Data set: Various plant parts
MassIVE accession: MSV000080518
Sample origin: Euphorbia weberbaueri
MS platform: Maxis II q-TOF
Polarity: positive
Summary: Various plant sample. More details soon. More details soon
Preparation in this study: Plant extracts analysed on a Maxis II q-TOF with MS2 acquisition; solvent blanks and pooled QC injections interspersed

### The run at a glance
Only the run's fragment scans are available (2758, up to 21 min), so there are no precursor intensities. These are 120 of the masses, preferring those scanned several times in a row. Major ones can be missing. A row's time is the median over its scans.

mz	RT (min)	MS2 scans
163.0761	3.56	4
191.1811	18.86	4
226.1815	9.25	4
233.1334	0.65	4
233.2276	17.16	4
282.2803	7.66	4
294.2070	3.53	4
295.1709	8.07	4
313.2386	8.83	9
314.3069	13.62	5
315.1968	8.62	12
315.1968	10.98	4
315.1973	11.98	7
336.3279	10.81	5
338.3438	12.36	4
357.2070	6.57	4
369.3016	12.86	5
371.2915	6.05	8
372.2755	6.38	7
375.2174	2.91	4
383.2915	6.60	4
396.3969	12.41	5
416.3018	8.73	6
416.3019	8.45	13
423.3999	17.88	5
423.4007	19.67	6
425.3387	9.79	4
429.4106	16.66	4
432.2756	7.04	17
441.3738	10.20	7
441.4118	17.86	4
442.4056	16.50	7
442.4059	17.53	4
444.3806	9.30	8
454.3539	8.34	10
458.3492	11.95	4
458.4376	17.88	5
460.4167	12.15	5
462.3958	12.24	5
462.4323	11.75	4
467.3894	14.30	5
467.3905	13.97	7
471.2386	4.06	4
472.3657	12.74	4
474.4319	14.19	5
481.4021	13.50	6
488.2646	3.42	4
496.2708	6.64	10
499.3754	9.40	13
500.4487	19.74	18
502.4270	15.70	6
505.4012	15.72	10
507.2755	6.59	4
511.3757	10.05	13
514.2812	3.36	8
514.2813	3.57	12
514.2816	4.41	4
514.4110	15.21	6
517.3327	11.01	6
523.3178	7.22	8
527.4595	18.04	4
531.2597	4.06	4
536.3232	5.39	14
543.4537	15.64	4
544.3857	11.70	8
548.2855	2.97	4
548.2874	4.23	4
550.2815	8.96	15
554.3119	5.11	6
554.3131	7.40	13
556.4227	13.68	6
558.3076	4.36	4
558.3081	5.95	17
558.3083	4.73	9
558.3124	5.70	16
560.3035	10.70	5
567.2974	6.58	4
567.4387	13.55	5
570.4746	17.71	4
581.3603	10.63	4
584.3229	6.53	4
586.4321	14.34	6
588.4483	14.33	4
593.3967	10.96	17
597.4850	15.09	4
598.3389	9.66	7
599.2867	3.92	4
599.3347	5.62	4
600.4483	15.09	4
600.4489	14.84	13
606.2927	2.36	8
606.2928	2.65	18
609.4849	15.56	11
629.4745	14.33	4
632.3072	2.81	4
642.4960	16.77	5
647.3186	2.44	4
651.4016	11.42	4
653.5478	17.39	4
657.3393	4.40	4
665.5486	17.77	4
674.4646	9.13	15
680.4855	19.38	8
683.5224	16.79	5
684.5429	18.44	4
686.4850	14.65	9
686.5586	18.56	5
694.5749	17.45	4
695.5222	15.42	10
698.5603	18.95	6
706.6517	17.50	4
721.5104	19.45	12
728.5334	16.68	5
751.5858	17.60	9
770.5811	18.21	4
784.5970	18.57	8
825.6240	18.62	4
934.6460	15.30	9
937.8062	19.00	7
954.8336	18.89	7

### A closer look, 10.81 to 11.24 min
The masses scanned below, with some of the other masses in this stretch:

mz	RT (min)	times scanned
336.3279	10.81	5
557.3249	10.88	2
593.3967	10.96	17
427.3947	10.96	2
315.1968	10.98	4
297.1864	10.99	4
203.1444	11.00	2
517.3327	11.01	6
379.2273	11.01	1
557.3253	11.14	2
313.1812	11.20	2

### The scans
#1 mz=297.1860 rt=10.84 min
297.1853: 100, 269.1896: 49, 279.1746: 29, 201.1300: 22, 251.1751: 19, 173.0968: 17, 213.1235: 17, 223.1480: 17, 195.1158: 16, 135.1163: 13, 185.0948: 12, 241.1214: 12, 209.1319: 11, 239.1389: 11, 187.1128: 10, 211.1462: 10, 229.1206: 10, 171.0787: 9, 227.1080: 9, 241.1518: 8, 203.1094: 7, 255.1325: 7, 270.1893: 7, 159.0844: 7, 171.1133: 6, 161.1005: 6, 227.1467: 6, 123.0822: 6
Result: Composition C20H25O2+; not identified further. A better scan would help confirm this.
Assigned peaks: 135.1163: C10H15+; 171.0787: C12H11O+; 173.0968: C12H13O+; 185.0948: C13H13O+; 187.1128: C13H15O+; 195.1158: C15H15+; 209.1319: C16H17+; 211.1462: C16H19+; 223.1480: C17H19+; 227.1080: C15H15O2+; 229.1206: C15H17O2+; 241.1214: C16H17O2+; 269.1896: C19H25O+; 279.1746: C20H23O+; 297.1853: C20H25O2+ (precursor)

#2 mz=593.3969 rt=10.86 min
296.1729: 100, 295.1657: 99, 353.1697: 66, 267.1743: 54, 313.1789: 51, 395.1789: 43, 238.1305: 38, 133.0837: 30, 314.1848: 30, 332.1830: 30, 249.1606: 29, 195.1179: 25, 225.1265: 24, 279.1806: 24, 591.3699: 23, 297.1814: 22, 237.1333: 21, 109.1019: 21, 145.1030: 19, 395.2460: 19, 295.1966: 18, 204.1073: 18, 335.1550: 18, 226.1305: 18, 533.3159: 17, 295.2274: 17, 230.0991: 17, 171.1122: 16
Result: Low-mass fragments fit 109.1019 C8H13+. No formula scored well. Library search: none.

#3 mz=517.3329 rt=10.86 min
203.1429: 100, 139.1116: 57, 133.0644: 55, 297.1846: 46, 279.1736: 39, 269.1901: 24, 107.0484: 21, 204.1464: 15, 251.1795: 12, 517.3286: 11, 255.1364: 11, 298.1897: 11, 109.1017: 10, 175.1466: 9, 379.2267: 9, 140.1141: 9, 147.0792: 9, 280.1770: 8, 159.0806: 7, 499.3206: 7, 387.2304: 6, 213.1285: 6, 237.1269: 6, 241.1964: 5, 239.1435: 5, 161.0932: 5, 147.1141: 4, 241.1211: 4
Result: Low-mass fragments fit 109.1017 C8H13+. Tentative formulas, best first: C26H49N2O6S+ 0.27. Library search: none.

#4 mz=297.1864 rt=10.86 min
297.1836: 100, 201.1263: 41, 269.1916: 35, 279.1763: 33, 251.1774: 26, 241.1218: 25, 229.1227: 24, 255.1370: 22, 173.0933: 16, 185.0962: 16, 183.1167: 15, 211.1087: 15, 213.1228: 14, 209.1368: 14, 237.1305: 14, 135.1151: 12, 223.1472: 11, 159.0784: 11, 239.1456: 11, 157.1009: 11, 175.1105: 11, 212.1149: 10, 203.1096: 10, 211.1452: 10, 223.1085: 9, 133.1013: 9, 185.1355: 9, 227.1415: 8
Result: Composition C20H25O2+; not identified further. A better scan would help confirm this.
Assigned peaks: 133.1013: C10H13+; 135.1151: C10H15+; 157.1009: C12H13+; 159.0784: C11H11O+; 175.1105: C12H15O+; 183.1167: C14H15+; 185.0962: C13H13O+; 201.1263: C14H17O+; 211.1452: C16H19+; 223.1472: C17H19+; 227.1415: C16H19O+; 229.1227: C15H17O2+; 241.1218: C16H17O2+; 251.1774: C19H23+; 255.1370: C17H19O2+; 269.1916: C19H25O+; 279.1763: C20H23O+; 297.1836: C20H25O2+ (precursor)

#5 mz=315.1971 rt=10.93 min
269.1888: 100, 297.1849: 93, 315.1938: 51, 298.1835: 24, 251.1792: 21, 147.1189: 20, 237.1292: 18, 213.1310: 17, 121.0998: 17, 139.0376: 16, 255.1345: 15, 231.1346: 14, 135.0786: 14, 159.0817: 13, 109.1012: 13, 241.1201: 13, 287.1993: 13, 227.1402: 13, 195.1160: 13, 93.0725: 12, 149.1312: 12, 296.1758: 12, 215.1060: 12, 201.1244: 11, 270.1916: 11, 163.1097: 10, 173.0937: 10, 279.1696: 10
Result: Composition C20H27O3+; not identified further.
Assigned peaks: 109.1012: C8H13+; 121.0998: C9H13+; 135.0786: C9H11O+; 139.0376: C7H7O3+; 149.1312: C11H17+; 159.0817: C11H11O+; 163.1097: C11H15O+; 173.0937: C12H13O+; 195.1160: C15H15+; 215.1060: C14H15O2+; 227.1402: C16H19O+; 237.1292: C17H17O+; 241.1201: C16H17O2+; 251.1792: C19H23+; 255.1345: C17H19O2+; 269.1888: C19H25O+; 287.1993: C19H27O2+; 297.1849: C20H25O2+; 315.1938: C20H27O3+ (precursor)

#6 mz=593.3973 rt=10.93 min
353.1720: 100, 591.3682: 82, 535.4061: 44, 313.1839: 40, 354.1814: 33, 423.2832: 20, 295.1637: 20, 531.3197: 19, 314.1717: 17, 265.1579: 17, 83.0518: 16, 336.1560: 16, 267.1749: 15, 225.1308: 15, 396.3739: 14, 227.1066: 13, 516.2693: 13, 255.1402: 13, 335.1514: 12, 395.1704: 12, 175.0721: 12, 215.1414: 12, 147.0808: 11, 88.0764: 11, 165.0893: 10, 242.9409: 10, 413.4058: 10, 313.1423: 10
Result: Low-mass fragments fit 88.0764 C4H10NO+. No formula scored well. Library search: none.

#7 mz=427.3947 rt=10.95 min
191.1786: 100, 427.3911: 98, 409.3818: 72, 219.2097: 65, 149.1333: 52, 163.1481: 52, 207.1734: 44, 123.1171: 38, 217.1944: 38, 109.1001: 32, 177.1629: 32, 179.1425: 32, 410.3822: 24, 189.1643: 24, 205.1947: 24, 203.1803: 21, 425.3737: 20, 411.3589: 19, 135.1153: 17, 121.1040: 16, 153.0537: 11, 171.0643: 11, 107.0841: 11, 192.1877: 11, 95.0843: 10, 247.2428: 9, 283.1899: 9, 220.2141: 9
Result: Composition C30H51O+; not identified further. A better scan would help confirm this.
Assigned peaks: 95.0843: C7H11+; 107.0841: C8H11+; 109.1001: C8H13+; 123.1171: C9H15+; 135.1153: C10H15+; 149.1333: C11H17+; 163.1481: C12H19+; 177.1629: C13H21+; 179.1425: C12H19O+; 189.1643: C14H21+; 191.1786: C14H23+; 203.1803: C15H23+; 205.1947: C15H25+; 207.1734: C14H23O+; 217.1944: C16H25+; 219.2097: C16H27+; 247.2428: C18H31+; 409.3818: C30H49+; 411.3589: C29H47O+; 427.3911: C30H51O+ (precursor)

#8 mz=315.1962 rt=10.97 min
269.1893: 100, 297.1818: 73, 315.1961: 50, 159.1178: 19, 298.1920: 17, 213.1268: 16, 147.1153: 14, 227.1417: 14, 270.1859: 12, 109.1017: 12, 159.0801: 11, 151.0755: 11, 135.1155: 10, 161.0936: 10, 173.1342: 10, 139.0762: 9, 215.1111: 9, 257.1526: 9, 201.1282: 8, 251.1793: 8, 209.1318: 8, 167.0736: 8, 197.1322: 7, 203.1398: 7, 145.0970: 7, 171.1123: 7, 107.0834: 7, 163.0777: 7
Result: Composition C20H27O3+; not identified further.
Assigned peaks: 109.1017: C8H13+; 135.1155: C10H15+; 139.0762: C8H11O2+; 147.1153: C11H15+; 151.0755: C9H11O2+; 159.0801: C11H11O+; 159.1178: C12H15+; 197.1322: C15H17+; 201.1282: C14H17O+; 209.1318: C16H17+; 213.1268: C15H17O+; 227.1417: C16H19O+; 251.1793: C19H23+; 257.1526: C17H21O2+; 269.1893: C19H25O+; 297.1818: C20H25O2+; 315.1961: C20H27O3+ (precursor)

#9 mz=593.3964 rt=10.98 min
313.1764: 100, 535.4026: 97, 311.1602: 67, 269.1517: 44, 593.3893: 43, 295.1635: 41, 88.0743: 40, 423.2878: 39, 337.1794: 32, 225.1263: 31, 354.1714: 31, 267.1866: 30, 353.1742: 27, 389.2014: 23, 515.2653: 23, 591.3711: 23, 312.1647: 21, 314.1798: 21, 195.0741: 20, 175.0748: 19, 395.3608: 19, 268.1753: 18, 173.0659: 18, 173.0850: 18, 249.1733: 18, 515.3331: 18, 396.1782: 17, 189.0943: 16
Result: Low-mass fragments fit 88.0743 C4H10NO+. No formula scored well. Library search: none.

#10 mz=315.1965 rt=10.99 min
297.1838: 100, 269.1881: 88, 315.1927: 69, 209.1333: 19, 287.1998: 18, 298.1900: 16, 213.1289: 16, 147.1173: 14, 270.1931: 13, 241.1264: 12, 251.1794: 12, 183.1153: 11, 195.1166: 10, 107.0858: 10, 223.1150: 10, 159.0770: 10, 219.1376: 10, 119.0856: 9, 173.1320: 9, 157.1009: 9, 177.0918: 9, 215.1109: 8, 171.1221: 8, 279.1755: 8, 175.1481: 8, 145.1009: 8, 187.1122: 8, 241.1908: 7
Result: Composition C20H27O3+; not identified further.
Assigned peaks: 107.0858: C8H11+; 119.0856: C9H11+; 145.1009: C11H13+; 147.1173: C11H15+; 157.1009: C12H13+; 173.1320: C13H17+; 175.1481: C13H19+; 177.0918: C11H13O2+; 183.1153: C14H15+; 187.1122: C13H15O+; 195.1166: C15H15+; 209.1333: C16H17+; 213.1289: C15H17O+; 219.1376: C14H19O2+; 251.1794: C19H23+; 269.1881: C19H25O+; 279.1755: C20H23O+; 287.1998: C19H27O2+; 297.1838: C20H25O2+; 315.1927: C20H27O3+ (precursor)

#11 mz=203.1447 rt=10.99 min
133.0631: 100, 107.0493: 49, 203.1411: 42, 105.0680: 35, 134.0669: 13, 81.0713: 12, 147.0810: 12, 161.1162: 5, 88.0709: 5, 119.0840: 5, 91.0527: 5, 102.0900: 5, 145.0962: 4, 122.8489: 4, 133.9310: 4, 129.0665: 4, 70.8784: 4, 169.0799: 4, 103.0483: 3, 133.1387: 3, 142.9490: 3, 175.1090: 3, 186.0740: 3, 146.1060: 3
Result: Precursor loses C4H8 to 147.0810. Tentative formulas, best first: C14H19O+ 0.54. Under C14H19O+: peaks explained: 147.0810 C10H11O+, 133.0631 C9H9O+, 119.0840 C9H11+, 107.0493 C7H7O+, 105.0680 C8H9+, 91.0527 C7H7+, 81.0713 C6H9+. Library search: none.

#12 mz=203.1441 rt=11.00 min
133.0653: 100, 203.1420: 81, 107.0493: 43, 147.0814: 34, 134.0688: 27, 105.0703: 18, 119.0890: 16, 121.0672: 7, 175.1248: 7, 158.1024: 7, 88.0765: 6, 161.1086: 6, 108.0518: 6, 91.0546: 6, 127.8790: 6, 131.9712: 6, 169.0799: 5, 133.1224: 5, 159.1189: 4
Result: Precursor loses C4H8 to 147.0814. Tentative formulas, best first: C14H19O+ 0.78. Under C14H19O+: assigned product ions: 147.0814 C10H11O+, 133.0653 C9H9O+, 107.0493 C7H7O+, 105.0703 C8H9+, 91.0546 C7H7+. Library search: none.

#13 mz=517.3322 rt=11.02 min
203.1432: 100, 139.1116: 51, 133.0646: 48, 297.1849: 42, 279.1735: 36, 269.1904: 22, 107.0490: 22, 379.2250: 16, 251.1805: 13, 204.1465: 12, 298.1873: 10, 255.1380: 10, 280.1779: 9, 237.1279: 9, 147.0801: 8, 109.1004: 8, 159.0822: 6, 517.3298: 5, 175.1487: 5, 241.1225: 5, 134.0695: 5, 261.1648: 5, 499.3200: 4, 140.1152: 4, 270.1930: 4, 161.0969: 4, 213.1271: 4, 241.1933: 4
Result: Tentative formulas, best first: C26H49N2O6S+ 0.23. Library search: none.

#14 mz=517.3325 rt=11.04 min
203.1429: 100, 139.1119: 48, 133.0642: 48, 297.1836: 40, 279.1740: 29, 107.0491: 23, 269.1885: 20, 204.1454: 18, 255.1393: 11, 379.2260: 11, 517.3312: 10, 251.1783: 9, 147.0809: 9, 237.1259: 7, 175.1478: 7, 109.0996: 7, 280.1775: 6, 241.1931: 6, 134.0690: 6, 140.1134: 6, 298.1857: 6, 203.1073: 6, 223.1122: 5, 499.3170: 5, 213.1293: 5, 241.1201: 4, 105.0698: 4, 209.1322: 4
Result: Tentative formulas, best first: C26H49N2O6S+ 0.08. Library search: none.

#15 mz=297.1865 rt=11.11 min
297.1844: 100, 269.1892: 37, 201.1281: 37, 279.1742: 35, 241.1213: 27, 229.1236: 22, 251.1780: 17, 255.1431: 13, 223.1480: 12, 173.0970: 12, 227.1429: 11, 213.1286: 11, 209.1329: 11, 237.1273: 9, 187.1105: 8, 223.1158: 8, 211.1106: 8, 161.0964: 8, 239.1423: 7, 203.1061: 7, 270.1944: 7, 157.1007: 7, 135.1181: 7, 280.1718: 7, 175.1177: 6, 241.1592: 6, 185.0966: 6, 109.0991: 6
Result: Composition C20H25O2+; not identified further.
Assigned peaks: 109.0991: C8H13+; 135.1181: C10H15+; 157.1007: C12H13+; 161.0964: C11H13O+; 173.0970: C12H13O+; 185.0966: C13H13O+; 187.1105: C13H15O+; 201.1281: C14H17O+; 203.1061: C13H15O2+; 209.1329: C16H17+; 211.1106: C15H15O+; 213.1286: C15H17O+; 223.1480: C17H19+; 227.1429: C16H19O+; 229.1236: C15H17O2+; 237.1273: C17H17O+; 239.1423: C17H19O+; 241.1213: C16H17O2+; 241.1592: C17H21O+; 251.1780: C19H23+; 269.1892: C19H25O+; 279.1742: C20H23O+; 297.1844: C20H25O2+ (precursor)

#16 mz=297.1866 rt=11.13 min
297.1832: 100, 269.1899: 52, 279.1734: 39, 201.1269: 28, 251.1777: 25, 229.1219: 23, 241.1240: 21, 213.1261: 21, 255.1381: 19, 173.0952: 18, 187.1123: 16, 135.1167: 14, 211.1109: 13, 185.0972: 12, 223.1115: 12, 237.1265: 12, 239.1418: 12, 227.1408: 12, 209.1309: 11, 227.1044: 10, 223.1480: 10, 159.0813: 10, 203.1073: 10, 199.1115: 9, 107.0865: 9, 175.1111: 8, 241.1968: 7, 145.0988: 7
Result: Composition C20H25O2+; not identified further. A better scan would help confirm this.
Assigned peaks: 107.0865: C8H11+; 135.1167: C10H15+; 159.0813: C11H11O+; 173.0952: C12H13O+; 175.1111: C12H15O+; 185.0972: C13H13O+; 187.1123: C13H15O+; 199.1115: C14H15O+; 201.1269: C14H17O+; 203.1073: C13H15O2+; 209.1309: C16H17+; 211.1109: C15H15O+; 213.1261: C15H17O+; 223.1115: C16H15O+; 223.1480: C17H19+; 227.1044: C15H15O2+; 227.1408: C16H19O+; 229.1219: C15H17O2+; 237.1265: C17H17O+; 239.1418: C17H19O+; 241.1240: C16H17O2+; 241.1968: C18H25+; 251.1777: C19H23+; 255.1381: C17H19O2+; 269.1899: C19H25O+; 279.1734: C20H23O+; 297.1832: C20H25O2+ (precursor)

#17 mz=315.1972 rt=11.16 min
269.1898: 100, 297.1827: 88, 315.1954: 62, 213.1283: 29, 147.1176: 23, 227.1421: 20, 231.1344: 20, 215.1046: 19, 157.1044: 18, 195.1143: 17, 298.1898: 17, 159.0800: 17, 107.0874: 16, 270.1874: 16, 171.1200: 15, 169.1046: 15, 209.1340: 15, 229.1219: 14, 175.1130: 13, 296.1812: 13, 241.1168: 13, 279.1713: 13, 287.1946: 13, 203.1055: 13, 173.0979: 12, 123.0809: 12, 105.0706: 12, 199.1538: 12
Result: Composition C20H27O3+; not identified further.
Assigned peaks: 105.0706: C8H9+; 123.0809: C8H11O+; 147.1176: C11H15+; 159.0800: C11H11O+; 175.1130: C12H15O+; 195.1143: C15H15+; 203.1055: C13H15O2+; 209.1340: C16H17+; 213.1283: C15H17O+; 215.1046: C14H15O2+; 227.1421: C16H19O+; 229.1219: C15H17O2+; 269.1898: C19H25O+; 279.1713: C20H23O+; 297.1827: C20H25O2+; 315.1954: C20H27O3+ (precursor)

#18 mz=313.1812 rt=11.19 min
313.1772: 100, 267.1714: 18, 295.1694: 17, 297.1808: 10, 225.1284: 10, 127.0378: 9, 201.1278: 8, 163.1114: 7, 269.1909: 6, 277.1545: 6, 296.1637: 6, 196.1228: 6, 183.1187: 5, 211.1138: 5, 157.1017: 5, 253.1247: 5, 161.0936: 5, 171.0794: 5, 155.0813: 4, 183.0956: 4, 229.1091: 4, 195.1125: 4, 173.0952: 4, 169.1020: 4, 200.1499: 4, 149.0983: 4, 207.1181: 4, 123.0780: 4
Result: Composition C20H25O3+; not identified further.
Assigned peaks: 127.0378: C6H7O3+; 157.1017: C12H13+; 163.1114: C11H15O+; 169.1020: C13H13+; 171.0794: C12H11O+; 173.0952: C12H13O+; 201.1278: C14H17O+; 207.1181: C16H15+; 211.1138: C15H15O+; 225.1284: C16H17O+; 253.1247: C17H17O2+; 267.1714: C19H23O+; 269.1909: C19H25O+; 295.1694: C20H23O2+; 313.1772: C20H25O3+ (precursor)

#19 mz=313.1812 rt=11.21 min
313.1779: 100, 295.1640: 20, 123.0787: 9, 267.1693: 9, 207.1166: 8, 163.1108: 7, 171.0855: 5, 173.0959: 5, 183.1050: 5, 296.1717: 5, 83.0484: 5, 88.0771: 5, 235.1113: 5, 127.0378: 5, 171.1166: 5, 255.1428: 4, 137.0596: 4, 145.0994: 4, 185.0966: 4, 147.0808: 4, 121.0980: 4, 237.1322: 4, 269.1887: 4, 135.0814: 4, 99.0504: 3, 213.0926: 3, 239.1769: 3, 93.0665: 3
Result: Ion formula probably C20H25O3+. A better scan would help confirm this.

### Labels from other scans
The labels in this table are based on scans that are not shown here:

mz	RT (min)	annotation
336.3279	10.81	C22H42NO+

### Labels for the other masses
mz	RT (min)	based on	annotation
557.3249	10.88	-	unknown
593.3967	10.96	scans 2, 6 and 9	unknown
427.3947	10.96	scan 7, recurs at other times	probably C30H51O+ (perhaps background, or a peak's tail)
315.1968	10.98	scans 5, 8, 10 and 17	C20H27O3+
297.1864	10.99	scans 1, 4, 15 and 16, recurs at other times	probably C20H25O2+ (perhaps background, or a peak's tail)
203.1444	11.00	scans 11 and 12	unknown
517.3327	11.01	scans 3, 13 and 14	unknown
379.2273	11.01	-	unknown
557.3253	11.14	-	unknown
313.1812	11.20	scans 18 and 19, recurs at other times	C20H25O3+ (perhaps background, or a peak's tail)